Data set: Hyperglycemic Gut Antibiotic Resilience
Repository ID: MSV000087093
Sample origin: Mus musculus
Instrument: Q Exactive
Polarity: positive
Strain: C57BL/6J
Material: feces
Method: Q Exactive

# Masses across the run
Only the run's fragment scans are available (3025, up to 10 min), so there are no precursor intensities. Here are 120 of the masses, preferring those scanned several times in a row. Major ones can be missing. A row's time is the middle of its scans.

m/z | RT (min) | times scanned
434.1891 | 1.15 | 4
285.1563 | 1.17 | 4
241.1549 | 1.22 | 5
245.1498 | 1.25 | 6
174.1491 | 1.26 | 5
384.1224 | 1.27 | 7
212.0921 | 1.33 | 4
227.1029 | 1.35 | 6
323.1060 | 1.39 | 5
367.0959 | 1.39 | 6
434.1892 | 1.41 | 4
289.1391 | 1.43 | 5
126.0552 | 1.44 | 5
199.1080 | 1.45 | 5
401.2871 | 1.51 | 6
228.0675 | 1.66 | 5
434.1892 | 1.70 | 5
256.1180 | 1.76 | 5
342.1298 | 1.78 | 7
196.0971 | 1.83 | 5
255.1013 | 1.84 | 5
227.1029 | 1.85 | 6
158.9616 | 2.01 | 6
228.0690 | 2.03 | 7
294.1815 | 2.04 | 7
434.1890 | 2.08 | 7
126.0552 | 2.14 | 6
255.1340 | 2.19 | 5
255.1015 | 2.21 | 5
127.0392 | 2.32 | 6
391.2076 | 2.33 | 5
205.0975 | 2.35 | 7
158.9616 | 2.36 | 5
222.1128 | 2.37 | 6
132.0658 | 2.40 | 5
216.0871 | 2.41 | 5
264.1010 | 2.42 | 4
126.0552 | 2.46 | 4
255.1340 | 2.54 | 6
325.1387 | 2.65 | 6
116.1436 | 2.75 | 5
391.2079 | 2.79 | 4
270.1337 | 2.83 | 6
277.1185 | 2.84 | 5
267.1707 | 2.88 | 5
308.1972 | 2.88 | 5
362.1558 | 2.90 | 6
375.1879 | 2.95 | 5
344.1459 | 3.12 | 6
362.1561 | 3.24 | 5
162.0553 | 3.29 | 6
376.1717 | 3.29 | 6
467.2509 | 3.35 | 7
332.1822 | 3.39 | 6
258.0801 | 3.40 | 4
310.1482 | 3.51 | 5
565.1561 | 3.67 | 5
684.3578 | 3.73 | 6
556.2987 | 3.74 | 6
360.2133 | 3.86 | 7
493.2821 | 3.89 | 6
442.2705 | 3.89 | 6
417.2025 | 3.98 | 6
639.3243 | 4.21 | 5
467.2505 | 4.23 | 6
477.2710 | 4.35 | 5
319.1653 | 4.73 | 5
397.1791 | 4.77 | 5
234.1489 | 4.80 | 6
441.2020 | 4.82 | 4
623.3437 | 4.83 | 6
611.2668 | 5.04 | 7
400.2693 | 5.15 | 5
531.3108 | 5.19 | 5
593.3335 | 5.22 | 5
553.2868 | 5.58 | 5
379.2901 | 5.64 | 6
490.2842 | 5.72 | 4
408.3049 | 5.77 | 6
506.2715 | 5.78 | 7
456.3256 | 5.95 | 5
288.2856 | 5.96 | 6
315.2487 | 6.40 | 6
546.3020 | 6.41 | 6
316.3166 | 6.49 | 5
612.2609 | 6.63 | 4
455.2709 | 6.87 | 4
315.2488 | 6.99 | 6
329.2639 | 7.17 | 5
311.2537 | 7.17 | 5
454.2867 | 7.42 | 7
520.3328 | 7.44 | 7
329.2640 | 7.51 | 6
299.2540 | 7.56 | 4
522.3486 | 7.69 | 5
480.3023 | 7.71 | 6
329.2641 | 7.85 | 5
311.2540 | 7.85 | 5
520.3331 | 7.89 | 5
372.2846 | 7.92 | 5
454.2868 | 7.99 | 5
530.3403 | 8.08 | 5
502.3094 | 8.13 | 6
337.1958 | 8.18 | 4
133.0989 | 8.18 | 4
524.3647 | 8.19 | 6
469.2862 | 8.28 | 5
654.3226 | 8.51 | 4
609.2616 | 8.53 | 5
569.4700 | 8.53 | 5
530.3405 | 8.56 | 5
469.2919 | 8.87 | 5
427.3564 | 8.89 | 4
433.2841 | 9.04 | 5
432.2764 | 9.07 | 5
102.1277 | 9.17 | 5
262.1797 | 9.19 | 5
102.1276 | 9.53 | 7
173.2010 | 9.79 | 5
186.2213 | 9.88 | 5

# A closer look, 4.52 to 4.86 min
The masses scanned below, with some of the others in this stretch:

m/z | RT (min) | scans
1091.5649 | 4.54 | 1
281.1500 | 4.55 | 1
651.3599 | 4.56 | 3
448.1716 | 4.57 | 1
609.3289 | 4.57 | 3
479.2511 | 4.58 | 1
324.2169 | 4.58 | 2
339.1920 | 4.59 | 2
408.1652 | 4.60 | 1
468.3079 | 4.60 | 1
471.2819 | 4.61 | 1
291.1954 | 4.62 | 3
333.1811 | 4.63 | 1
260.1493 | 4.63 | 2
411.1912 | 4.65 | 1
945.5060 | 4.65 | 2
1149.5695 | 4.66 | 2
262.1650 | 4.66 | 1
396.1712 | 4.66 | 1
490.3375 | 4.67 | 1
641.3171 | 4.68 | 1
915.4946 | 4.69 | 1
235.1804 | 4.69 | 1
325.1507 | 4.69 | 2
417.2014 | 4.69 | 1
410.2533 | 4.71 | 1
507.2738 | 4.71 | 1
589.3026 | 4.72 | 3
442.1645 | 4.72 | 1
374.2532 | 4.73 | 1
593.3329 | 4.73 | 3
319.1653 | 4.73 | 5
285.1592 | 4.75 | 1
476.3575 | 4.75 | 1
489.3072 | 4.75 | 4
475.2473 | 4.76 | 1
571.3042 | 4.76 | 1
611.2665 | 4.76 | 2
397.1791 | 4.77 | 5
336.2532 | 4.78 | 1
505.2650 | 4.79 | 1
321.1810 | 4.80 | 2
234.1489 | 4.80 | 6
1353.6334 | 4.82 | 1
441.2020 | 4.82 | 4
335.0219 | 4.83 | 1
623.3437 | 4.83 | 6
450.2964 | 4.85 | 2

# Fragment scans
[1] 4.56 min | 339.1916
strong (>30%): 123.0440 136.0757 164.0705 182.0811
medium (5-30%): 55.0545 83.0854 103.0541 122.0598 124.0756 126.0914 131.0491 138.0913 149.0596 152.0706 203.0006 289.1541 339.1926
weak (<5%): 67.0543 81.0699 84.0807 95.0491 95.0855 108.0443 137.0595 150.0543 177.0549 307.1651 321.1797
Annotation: Candidate ion formulas, none certain: C17H27N2O5+ 0.88. If right, neutral C17H26N2O5, [M+H]+. Under C17H27N2O5+: peaks explained: 307.1651 C16H23N2O4+, 289.1541 C16H21N2O3+, 182.0811 C9H12NO3+, 164.0705 C9H10NO2+, 152.0706 C8H10NO2+, 150.0543 C8H8NO2+, 149.0596 C9H9O2+, 138.0913 C8H12NO+, 136.0757 C8H10NO+, 131.0491 C9H7O+, 126.0914 C7H12NO+, 124.0756 C7H10NO+, 123.0440 C7H7O2+, 122.0598 C7H8NO+, 103.0541 C8H7+, 84.0807 C5H10N+, 83.0854 C6H11+, 55.0545 C4H7+.

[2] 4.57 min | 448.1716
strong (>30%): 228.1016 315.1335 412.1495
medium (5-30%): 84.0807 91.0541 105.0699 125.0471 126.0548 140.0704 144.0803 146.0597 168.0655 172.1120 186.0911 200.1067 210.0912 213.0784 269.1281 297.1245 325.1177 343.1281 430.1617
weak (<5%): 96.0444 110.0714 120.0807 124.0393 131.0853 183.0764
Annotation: Neutral losses: 2 H2O to 412.1495. Candidate ion formulas, none certain: C21H26N3O8+ 0.62; C19H31NO9P+ 0.36. If right, neutral C21H25N3O8, [M+H]+. Under C21H26N3O8+: fragments: 430.1617 C21H24N3O7+, 412.1495 C21H22N3O6+, 343.1281 C18H19N2O5+, 325.1177 C18H17N2O4+, 315.1335 C17H19N2O4+, 297.1245 C17H17N2O3+, 269.1281 C16H17N2O2+, 228.1016 C14H14NO2+, 210.0912 C14H12NO+, 200.1067 C13H14NO+, 186.0911 C12H12NO+, 172.1120 C12H14N+, 168.0655 C8H10NO3+, 146.0597 C9H8NO+, 144.0803 C10H10N+, 140.0704 C7H10NO2+, 131.0853 C10H11+, 126.0548 C6H8NO2+, 120.0807 C8H10N+, 105.0699 C8H9+, 91.0541 C7H7+, 84.0807 C5H10N+.

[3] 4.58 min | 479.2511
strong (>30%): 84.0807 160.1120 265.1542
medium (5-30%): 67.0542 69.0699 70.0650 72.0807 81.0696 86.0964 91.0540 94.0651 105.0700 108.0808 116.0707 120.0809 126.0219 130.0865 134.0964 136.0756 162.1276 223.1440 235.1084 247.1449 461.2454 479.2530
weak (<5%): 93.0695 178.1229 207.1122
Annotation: Fragments with one fitting formula: 162.1276 C11H16N+, 160.1120 C11H14N+, 134.0964 C9H12N+, 130.0865 C6H12NO2+, 120.0809 C8H10N+, 116.0707 C5H10NO2+, 108.0808 C7H10N+, 105.0700 C8H9+, 94.0651 C6H8N+, 91.0540 C7H7+, 86.0964 C5H12N+, 84.0807 C5H10N+, 81.0696 C6H9+, 72.0807 C4H10N+, 70.0650 C4H8N+, 69.0699 C5H9+, 67.0542 C5H7+. Commonly read as 120.0809 (phenylalanine immonium), 84.0807 (lysine or pipecolate immonium), though other structures fit.

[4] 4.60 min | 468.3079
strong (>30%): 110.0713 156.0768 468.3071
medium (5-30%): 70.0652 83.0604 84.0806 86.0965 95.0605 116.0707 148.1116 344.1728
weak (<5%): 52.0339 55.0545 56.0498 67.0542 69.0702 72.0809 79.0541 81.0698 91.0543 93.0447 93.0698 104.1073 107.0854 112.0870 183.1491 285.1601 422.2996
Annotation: Tentative composition C24H42N3O6+. Estimated probability 0.76. Likely class: Carboxylic acids and derivatives.
Peak assignments:
70.0652 = C4H8N+
79.0541 = C6H7+
81.0698 = C6H9+
83.0604 = C4H7N2+
84.0806 = C5H10N+
86.0965 = C5H12N+
93.0447 = C5H5N2+
93.0698 = C7H9+
95.0605 = C5H7N2+
110.0713 = C5H8N3+
116.0707 = C5H10NO2+
148.1116 = C10H14N+
156.0768 = C6H10N3O2+
422.2996 = C23H40N3O4+ (loss of CH2O2)
468.3071 = precursor

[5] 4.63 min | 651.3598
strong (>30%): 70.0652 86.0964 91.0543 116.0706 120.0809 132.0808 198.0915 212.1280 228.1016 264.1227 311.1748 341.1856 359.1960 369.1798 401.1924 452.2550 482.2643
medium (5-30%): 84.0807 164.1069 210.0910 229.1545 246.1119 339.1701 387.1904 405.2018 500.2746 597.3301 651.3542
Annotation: Tentative composition C32H51N4O10+. Estimated probability 0.64.
Peak assignments:
70.0652 = C4H8N+
84.0807 = C5H10N+
86.0964 = C5H12N+
91.0543 = C7H7+
116.0706 = C5H10NO2+
120.0809 = C8H10N+
132.0808 = C9H10N+
164.1069 = C10H14NO+
198.0915 = C13H12NO+
210.0910 = C14H12NO+
212.1280 = C11H18NO3+
228.1016 = C14H14NO2+
229.1545 = C11H21N2O3+
246.1119 = C14H16NO3+
264.1227 = C14H18NO4+
311.1748 = C19H23N2O2+
339.1701 = C20H23N2O3+
341.1856 = C20H25N2O3+
359.1960 = C20H27N2O4+
369.1798 = C21H25N2O4+
387.1904 = C21H27N2O5+
401.1924 = C18H29N2O8+
405.2018 = C21H29N2O6+
452.2550 = C28H36O5+•
500.2746 = C27H38N3O6+
597.3301 = C32H45N4O7+ (loss of 3 H2O)
651.3542 = precursor

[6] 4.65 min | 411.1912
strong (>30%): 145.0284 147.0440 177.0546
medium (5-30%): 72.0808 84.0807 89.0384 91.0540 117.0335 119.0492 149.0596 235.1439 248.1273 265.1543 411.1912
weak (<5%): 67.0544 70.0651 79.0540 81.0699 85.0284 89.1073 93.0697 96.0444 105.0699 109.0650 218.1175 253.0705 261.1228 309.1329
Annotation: Likely COc1cc(C=CC(=O)NCCCCNC(=O)C=Cc2ccc(O)cc2)ccc1O (C23H26N2O5, [M+H]+). Estimated probability 0.73. Likely class: Cinnamic acids and derivatives.
Peak assignments:
72.0808 = C4H10N+
84.0807 = C5H10N+
85.0284 = C4H5O2+
89.0384 = C7H5+
91.0540 = C7H7+ benzyl/tropylium
96.0444 = C5H6NO+
117.0335 = C8H5O+
119.0492 = C8H7O+ from *C=Cc1ccc(O)cc1
145.0284 = C9H5O2+
147.0440 = C9H7O2+ coumaroyl acylium
149.0596 = C9H9O2+
177.0546 = C10H9O3+ feruloyl acylium
218.1175 = C13H16NO2+ from *CCCCNC(=O)C=Cc1ccc(O)cc1
235.1439 = C13H19N2O2+ from *NCCCCNC(=O)C=Cc1ccc(O)cc1
248.1273 = C14H18NO3+ from *CCCCNC(=O)C=Cc1ccc(O)c(OC)c1
265.1543 = C14H21N2O3+
411.1912 = precursor
Candidates for C23H26N2O5 [M+H]+, with the chance of each:
COc1cc(C=CC(=O)NCCCCNC(=O)C=Cc2ccc(O)cc2)ccc1O, p=73%
Coumaroyl feruloylputrescine, COc1cc(C=CC(=O)N(CCCCN)C(=O)C=Cc2ccc(O)cc2)ccc1O, p=4%
something else, p=23%

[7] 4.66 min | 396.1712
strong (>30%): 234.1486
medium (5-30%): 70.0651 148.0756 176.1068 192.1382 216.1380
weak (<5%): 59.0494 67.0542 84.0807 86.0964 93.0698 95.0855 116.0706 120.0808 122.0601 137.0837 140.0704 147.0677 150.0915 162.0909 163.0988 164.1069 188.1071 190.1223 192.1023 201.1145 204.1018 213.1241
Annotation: Fragments with one fitting formula: 70.0651 C4H8N+. Candidate ion formulas, none certain: C25H22N3O2+ 0.45.

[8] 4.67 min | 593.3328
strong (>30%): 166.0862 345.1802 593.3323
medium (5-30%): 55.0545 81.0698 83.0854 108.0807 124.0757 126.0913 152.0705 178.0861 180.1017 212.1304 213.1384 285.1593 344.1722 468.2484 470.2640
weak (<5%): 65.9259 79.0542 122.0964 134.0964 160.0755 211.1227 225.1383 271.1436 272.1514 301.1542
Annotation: Tentatively Urobilinogen, CCC1=C(C)C(Cc2[nH]c(Cc3[nH]c(CC4NC(=O)C(C)=C4CC)c(C)c3CCC(=O)O)c(CCC(=O)O)c2C)NC1=O (C33H44N4O6, [M+H]+). Estimated probability 0.52. Likely class: Tetrapyrroles and derivatives.
Peak assignments:
55.0545 = C4H7+
79.0542 = C6H7+
81.0698 = C6H9+
83.0854 = C6H11+
108.0807 = C7H10N+
122.0964 = C8H12N+
124.0757 = C7H10NO+
126.0913 = C7H12NO+
134.0964 = C9H12N+
152.0705 = C8H10NO2+
160.0755 = C10H10NO+
166.0862 = C9H12NO2+
178.0861 = C10H12NO2+
180.1017 = C10H14NO2+
211.1227 = C14H15N2+
213.1384 = C14H17N2+
225.1383 = C15H17N2+
271.1436 = C16H19N2O2+
285.1593 = C17H21N2O2+
301.1542 = C17H21N2O3+
345.1802 = C19H25N2O4+
468.2484 = C26H34N3O5+
470.2640 = C26H36N3O5+
593.3323 = precursor
Candidates for C33H44N4O6 [M+H]+, with the chance of each:
Urobilinogen, CCC1=C(C)C(Cc2[nH]c(Cc3[nH]c(CC4NC(=O)C(C)=C4CC)c(C)c3CCC(=O)O)c(CCC(=O)O)c2C)NC1=O, p=52%
CCC1=C(C)C(Cc2[nH]c(Cc3[nH]c(CC4NC(=O)C(CC)=C4C)c(C)c3CCC(=O)O)c(CCC(=O)O)c2C)NC1=O, p=4%
something else, p=44%

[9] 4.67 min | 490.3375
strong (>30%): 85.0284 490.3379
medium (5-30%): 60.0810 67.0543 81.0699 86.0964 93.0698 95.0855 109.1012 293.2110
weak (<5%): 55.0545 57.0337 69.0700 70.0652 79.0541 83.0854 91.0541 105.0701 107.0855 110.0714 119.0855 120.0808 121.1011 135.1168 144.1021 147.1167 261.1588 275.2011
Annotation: A weak lead: CAR 18:1;O4, C25H47NO8, [M+H]+. Estimated probability 0.88.
Peak assignments:
55.0545 = C4H7+
57.0337 = C3H5O+
60.0810 = C3H10N+
67.0543 = C5H7+
69.0700 = C5H9+
70.0652 = C4H8N+
79.0541 = C6H7+
81.0699 = C6H9+
83.0854 = C6H11+
85.0284 = C4H5O2+
86.0964 = C5H12N+
91.0541 = C7H7+
93.0698 = C7H9+
95.0855 = C7H11+
105.0701 = C8H9+
107.0855 = C8H11+
109.1012 = C8H13+
120.0808 = C8H10N+
121.1011 = C9H13+
135.1168 = C10H15+
144.1021 = C7H14NO2+
147.1167 = C11H15+
490.3379 = precursor

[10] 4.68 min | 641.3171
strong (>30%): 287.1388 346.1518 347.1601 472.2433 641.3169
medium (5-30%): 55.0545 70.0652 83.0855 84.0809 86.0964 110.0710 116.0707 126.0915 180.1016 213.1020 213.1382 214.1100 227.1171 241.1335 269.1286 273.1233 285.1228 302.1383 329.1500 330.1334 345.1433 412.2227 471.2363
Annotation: Fragments with one fitting formula: 126.0915 C7H12NO+, 116.0707 C5H10NO2+, 110.0710 C5H8N3+, 86.0964 C5H12N+, 84.0809 C5H10N+, 83.0855 C6H11+, 70.0652 C4H8N+, 55.0545 C4H7+.

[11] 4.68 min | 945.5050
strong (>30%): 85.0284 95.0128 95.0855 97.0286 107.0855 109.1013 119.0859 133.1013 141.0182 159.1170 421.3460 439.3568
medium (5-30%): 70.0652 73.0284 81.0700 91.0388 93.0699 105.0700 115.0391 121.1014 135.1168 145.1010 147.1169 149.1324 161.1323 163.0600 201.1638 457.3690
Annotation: Fragments with one fitting formula: 161.1323 C12H17+, 159.1170 C12H15+, 149.1324 C11H17+, 147.1169 C11H15+, 145.1010 C11H13+, 135.1168 C10H15+, 133.1013 C10H13+, 121.1014 C9H13+, 119.0859 C9H11+, 115.0391 C5H7O3+, 109.1013 C8H13+, 107.0855 C8H11+, 105.0700 C8H9+, 97.0286 C5H5O2+, 95.0855 C7H11+, 95.0128 C5H3O2+, 93.0699 C7H9+, 91.0388 C3H7O3+, 85.0284 C4H5O2+, 81.0700 C6H9+, 73.0284 C3H5O2+, 70.0652 C4H8N+. Commonly read as 70.0652 (proline immonium), though other structures fit.

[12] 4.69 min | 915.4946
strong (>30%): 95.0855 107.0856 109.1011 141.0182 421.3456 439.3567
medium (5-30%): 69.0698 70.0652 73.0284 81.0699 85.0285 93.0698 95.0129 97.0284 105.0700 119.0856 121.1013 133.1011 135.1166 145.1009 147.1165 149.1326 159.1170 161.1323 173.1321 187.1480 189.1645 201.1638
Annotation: Fragments with one fitting formula: 173.1321 C13H17+, 161.1323 C12H17+, 159.1170 C12H15+, 149.1326 C11H17+, 147.1165 C11H15+, 145.1009 C11H13+, 135.1166 C10H15+, 133.1011 C10H13+, 121.1013 C9H13+, 119.0856 C9H11+, 109.1011 C8H13+, 107.0856 C8H11+, 105.0700 C8H9+, 95.0855 C7H11+, 95.0129 C5H3O2+, 93.0698 C7H9+, 85.0285 C4H5O2+, 81.0699 C6H9+, 73.0284 C3H5O2+, 70.0652 C4H8N+, 69.0698 C5H9+. Commonly read as 70.0652 (proline immonium), though other structures fit.

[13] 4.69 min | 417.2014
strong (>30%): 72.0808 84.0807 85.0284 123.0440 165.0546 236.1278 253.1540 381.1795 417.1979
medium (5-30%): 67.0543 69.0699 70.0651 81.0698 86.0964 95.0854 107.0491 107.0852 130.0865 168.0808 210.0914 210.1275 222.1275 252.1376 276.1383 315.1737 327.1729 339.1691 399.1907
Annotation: Neutral losses: H2O to 399.1907, 2 H2O to 381.1795. Candidate ion formulas, none certain: C22H29N2O6+ 0.63. If right, neutral C22H28N2O6, [M+H]+. Under C22H29N2O6+: fragment formulas: 399.1907 C22H27N2O5+, 381.1795 C22H25N2O4+, 339.1691 C20H23N2O3+, 276.1383 C19H18NO+, 253.1540 C13H21N2O3+, 252.1376 C17H18NO+, 236.1278 C13H18NO3+, 222.1275 C16H16N+, 210.1275 C15H16N+, 210.0914 C14H12NO+, 168.0808 C12H10N+, 165.0546 C9H9O3+, 130.0865 C6H12NO2+, 123.0440 C7H7O2+, 107.0852 C8H11+, 107.0491 C7H7O+, 95.0854 C7H11+, 86.0964 C5H12N+, 85.0284 C4H5O2+, 84.0807 C5H10N+, 81.0698 C6H9+, 72.0808 C4H10N+, 70.0651 C4H8N+, 69.0699 C5H9+, 67.0543 C5H7+.

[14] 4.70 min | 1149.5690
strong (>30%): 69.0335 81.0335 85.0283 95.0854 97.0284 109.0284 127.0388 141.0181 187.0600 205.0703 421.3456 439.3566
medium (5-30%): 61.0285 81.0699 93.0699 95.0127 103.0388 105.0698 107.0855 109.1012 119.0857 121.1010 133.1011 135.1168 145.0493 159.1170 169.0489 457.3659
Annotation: Tentatively CC(=O)OC1CC(C)(C)CC2C3=CCC4C5(C)CCC(OC6OC(C(=O)O)C(O)C(OC7OCC(O)C(O)C7OC7OC(CO)C(O)C(O)C7O)C6OC6OC(CO)C(O)C(O)C6O)C(C)(C)C5CCC4(C)C3(C)CC(O)C12CO or a related isomer (C55H88O25, [M+H]+). Estimated probability 0.51.
Peak assignments:
61.0285 = C2H5O2+
69.0335 = C4H5O+
81.0335 = C5H5O+
81.0699 = C6H9+
85.0283 = C4H5O2+
93.0699 = C7H9+
95.0127 = C5H3O2+
95.0854 = C7H11+
97.0284 = C5H5O2+
103.0388 = C4H7O3+
105.0698 = C8H9+
107.0855 = C8H11+
109.0284 = C6H5O2+
109.1012 = C8H13+
119.0857 = C9H11+
121.1010 = C9H13+
127.0388 = C6H7O3+
133.1011 = C10H13+
135.1168 = C10H15+
141.0181 = C6H5O4+
145.0493 = C6H9O4+
159.1170 = C12H15+
169.0489 = C8H9O4+
187.0600 = C8H11O5+
205.0703 = C8H13O6+
421.3456 = C30H45O+
439.3566 = C30H47O2+
457.3659 = C30H49O3+

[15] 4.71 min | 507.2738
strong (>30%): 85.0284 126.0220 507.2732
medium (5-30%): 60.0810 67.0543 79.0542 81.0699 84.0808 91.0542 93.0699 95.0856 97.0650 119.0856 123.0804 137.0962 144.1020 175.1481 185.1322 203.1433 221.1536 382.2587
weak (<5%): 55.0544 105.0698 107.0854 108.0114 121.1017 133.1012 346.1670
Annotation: C23H43N2O8S+; most likely C23H42N2O8S as [M+H]+. No structure assigned. Estimated probability 0.76.
Peak assignments:
55.0544 = C4H7+
60.0810 = C3H10N+
67.0543 = C5H7+
79.0542 = C6H7+
81.0699 = C6H9+
84.0808 = C5H10N+
85.0284 = C4H5O2+
91.0542 = C7H7+
93.0699 = C7H9+
95.0856 = C7H11+
97.0650 = C6H9O+
105.0698 = C8H9+
107.0854 = C8H11+
108.0114 = C2H6NO2S+
119.0856 = C9H11+
121.1017 = C9H13+
123.0804 = C8H11O+
126.0220 = C2H8NO3S+
133.1012 = C10H13+
137.0962 = C9H13O+
144.1020 = C7H14NO2+
175.1481 = C13H19+
185.1322 = C14H17+
203.1433 = C14H19O+
221.1536 = C14H21O2+
346.1670 = C16H28NO5S+
382.2587 = C21H36NO5+
507.2732 = precursor
Candidates for C23H42N2O8S [M+H]+, with the chance of each:
C[N+](C)(C)CC(CC(=O)[O-])OC(=O)CCCCCCCC=CCCCC(=O)NCCS(=O)(=O)O (in silico), p=11%
something else, p=89%

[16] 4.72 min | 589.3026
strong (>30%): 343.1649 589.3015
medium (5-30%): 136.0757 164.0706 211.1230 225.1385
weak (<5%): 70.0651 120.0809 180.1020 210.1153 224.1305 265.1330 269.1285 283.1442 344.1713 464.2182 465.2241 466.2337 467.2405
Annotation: Tentatively C=CC1=C(C)C(CC2=NC(=Cc3[nH]c(CC4NC(=O)C(C)=C4CC)c(C)c3CCC(=O)O)C(CCC(=O)O)=C2C)NC1=O (C33H40N4O6, [M+H]+). Estimated probability 0.64. Likely class: Tetrapyrroles and derivatives.
Peak assignments:
136.0757 = C8H10NO+
164.0706 = C9H10NO2+
180.1020 = C10H14NO2+
211.1230 = C14H15N2+
225.1385 = C15H17N2+
343.1649 = C19H23N2O4+
589.3015 = precursor
Candidates for C33H40N4O6 [M+H]+, with the chance of each:
C=CC1=C(C)C(CC2=NC(=Cc3[nH]c(CC4NC(=O)C(C)=C4CC)c(C)c3CCC(=O)O)C(CCC(=O)O)=C2C)NC1=O, p=64%
something else, p=36%

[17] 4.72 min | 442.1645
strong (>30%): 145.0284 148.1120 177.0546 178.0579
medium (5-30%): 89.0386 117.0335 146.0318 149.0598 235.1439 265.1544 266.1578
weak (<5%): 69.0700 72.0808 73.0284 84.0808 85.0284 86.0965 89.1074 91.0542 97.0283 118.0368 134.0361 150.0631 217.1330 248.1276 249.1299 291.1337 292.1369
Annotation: Fragments with one fitting formula: 148.1120 C10H14N+, 89.0386 C7H5+. Candidate ion formulas, none certain: C19H28N3O7S+ 0.18.

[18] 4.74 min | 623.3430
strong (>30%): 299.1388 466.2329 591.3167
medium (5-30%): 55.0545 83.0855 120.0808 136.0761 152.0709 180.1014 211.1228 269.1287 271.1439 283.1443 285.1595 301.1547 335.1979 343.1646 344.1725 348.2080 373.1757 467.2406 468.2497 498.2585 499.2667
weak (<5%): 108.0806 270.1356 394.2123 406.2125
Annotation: C34H47N4O7+; most likely C34H46N4O7 as [M+H]+. No structure assigned. Estimated probability 0.75. Likely class: Tetrapyrroles and derivatives.
Peak assignments:
55.0545 = C4H7+
83.0855 = C6H11+
108.0806 = C7H10N+
120.0808 = C8H10N+
136.0761 = C8H10NO+
152.0709 = C8H10NO2+
180.1014 = C10H14NO2+
211.1228 = C14H15N2+
269.1287 = C16H17N2O2+
271.1439 = C16H19N2O2+
283.1443 = C17H19N2O2+
285.1595 = C17H21N2O2+
299.1388 = C17H19N2O3+
301.1547 = C17H21N2O3+
335.1979 = C18H27N2O4+
343.1646 = C19H23N2O4+
344.1725 = C19H24N2O4+•
348.2080 = C22H26N3O+
373.1757 = C20H25N2O5+
394.2123 = C23H28N3O3+
406.2125 = C24H28N3O3+
466.2329 = C26H32N3O5+
467.2406 = C28H35O6+
468.2497 = C26H34N3O5+
498.2585 = C27H36N3O6+
499.2667 = C29H39O7+
591.3167 = C33H43N4O6+ (loss of CH4O)

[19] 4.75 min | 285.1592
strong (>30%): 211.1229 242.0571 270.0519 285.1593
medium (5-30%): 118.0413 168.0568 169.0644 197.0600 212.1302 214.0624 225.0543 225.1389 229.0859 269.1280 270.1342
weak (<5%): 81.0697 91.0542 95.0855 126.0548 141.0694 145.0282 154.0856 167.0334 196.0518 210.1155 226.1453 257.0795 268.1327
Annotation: Probably not a sample metabolite as such: calcium adduct ion, CaC11H28NO3Na+. Estimated probability 0.57.

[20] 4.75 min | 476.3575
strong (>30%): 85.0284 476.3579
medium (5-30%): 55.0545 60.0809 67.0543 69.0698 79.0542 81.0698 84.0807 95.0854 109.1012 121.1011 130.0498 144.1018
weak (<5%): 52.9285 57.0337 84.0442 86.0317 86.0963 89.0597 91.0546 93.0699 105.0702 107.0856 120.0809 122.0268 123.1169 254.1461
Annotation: A weak lead: CAR 18:0;O3, C25H49NO7, [M+H]+. Estimated probability 0.79.
Peak assignments:
55.0545 = C4H7+
57.0337 = C3H5O+
60.0809 = C3H10N+
67.0543 = C5H7+
69.0698 = C5H9+
79.0542 = C6H7+
81.0698 = C6H9+
84.0807 = C5H10N+
85.0284 = C4H5O2+
93.0699 = C7H9+
95.0854 = C7H11+
107.0856 = C8H11+
109.1012 = C8H13+
120.0809 = C8H10N+
121.1011 = C9H13+
130.0498 = C5H8NO3+
144.1018 = C7H14NO2+
476.3579 = precursor

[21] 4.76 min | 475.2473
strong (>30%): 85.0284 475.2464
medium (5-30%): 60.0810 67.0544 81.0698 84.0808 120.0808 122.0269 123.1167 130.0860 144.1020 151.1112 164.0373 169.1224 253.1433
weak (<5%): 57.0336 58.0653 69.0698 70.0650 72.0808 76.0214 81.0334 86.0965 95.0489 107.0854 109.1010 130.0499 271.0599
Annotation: C22H39N2O7S+; most likely C22H38N2O7S as [M+H]+. No structure assigned. Estimated probability 0.78.
Peak assignments:
60.0810 = C3H10N+
67.0544 = C5H7+
81.0698 = C6H9+
84.0808 = C5H10N+
85.0284 = C4H5O2+
120.0808 = C8H10N+
122.0269 = C3H8NO2S+
123.1167 = C9H15+
130.0860 = C6H12NO2+
144.1020 = C7H14NO2+
151.1112 = C10H15O+
164.0373 = C5H10NO3S+
169.1224 = C10H17O2+
253.1433 = C14H21O4+
475.2464 = precursor
Candidates for C22H38N2O7S [M+H]+, with the chance of each:
CCCCCC=CC(CC(=O)OC(CC(=O)[O-])C[N+](C)(C)C)SCC(NC(C)=O)C(=O)O (in silico), p=15%
something else, p=85%

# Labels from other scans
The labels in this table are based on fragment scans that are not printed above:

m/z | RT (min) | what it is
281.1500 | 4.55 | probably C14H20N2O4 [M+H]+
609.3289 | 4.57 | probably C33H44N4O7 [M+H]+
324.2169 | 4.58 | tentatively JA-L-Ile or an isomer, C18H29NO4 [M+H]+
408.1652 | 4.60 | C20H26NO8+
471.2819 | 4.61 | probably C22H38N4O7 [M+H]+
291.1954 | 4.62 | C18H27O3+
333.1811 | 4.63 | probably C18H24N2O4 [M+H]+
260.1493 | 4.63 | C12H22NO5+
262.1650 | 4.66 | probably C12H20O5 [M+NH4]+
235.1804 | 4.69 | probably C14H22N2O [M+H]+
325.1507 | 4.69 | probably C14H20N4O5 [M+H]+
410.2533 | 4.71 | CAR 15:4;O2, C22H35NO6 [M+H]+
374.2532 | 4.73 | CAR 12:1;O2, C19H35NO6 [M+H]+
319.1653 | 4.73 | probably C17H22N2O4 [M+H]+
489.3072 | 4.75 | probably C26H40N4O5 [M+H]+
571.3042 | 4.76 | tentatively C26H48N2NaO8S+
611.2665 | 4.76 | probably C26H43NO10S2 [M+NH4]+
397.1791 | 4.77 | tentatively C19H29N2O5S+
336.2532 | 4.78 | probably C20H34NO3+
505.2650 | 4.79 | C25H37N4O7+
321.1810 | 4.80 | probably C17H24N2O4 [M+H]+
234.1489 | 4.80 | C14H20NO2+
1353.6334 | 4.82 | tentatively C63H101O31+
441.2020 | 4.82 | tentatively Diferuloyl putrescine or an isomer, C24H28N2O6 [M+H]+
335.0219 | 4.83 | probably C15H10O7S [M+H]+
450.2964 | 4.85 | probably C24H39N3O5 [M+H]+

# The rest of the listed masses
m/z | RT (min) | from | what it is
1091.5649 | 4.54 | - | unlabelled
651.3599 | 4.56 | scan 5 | tentatively C32H51N4O10+
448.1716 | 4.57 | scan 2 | unlabelled
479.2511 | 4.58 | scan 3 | unlabelled
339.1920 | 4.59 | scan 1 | unlabelled
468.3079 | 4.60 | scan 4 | tentatively C24H42N3O6+
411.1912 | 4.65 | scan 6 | likely COc1cc(C=CC(=O)NCCCCNC(=O)C=Cc2ccc(O)cc2)ccc1O, C23H26N2O5 [M+H]+
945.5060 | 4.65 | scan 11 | unlabelled
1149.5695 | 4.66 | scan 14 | tentatively CC(=O)OC1CC(C)(C)CC2C3=CCC4C5(C)CCC(OC6OC(C(=O)O)C(O)C(OC7OCC(O)C(O)C7OC7OC(CO)C(O)C(O)C7O)C6OC6OC(CO)C(O)C(O)C6O)C(C)(C)C5CCC4(C)C3(C)CC(O)C12CO or an isomer, C55H88O25 [M+H]+
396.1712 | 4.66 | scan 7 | unlabelled
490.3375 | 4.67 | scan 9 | tentatively CAR 18:1;O4, C25H47NO8 [M+H]+
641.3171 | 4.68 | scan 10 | unlabelled
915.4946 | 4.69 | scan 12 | unlabelled
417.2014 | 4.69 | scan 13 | unlabelled
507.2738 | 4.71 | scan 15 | probably C23H42N2O8S [M+H]+
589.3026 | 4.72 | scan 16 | tentatively C=CC1=C(C)C(CC2=NC(=Cc3[nH]c(CC4NC(=O)C(C)=C4CC)c(C)c3CCC(=O)O)C(CCC(=O)O)=C2C)NC1=O, C33H40N4O6 [M+H]+
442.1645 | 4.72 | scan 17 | unlabelled
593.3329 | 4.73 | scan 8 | tentatively Urobilinogen, C33H44N4O6 [M+H]+
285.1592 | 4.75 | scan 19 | probably a calcium adduct ion
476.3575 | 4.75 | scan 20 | tentatively CAR 18:0;O3, C25H49NO7 [M+H]+
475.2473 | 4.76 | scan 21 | probably C22H38N2O7S [M+H]+
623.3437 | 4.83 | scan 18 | probably C34H46N4O7 [M+H]+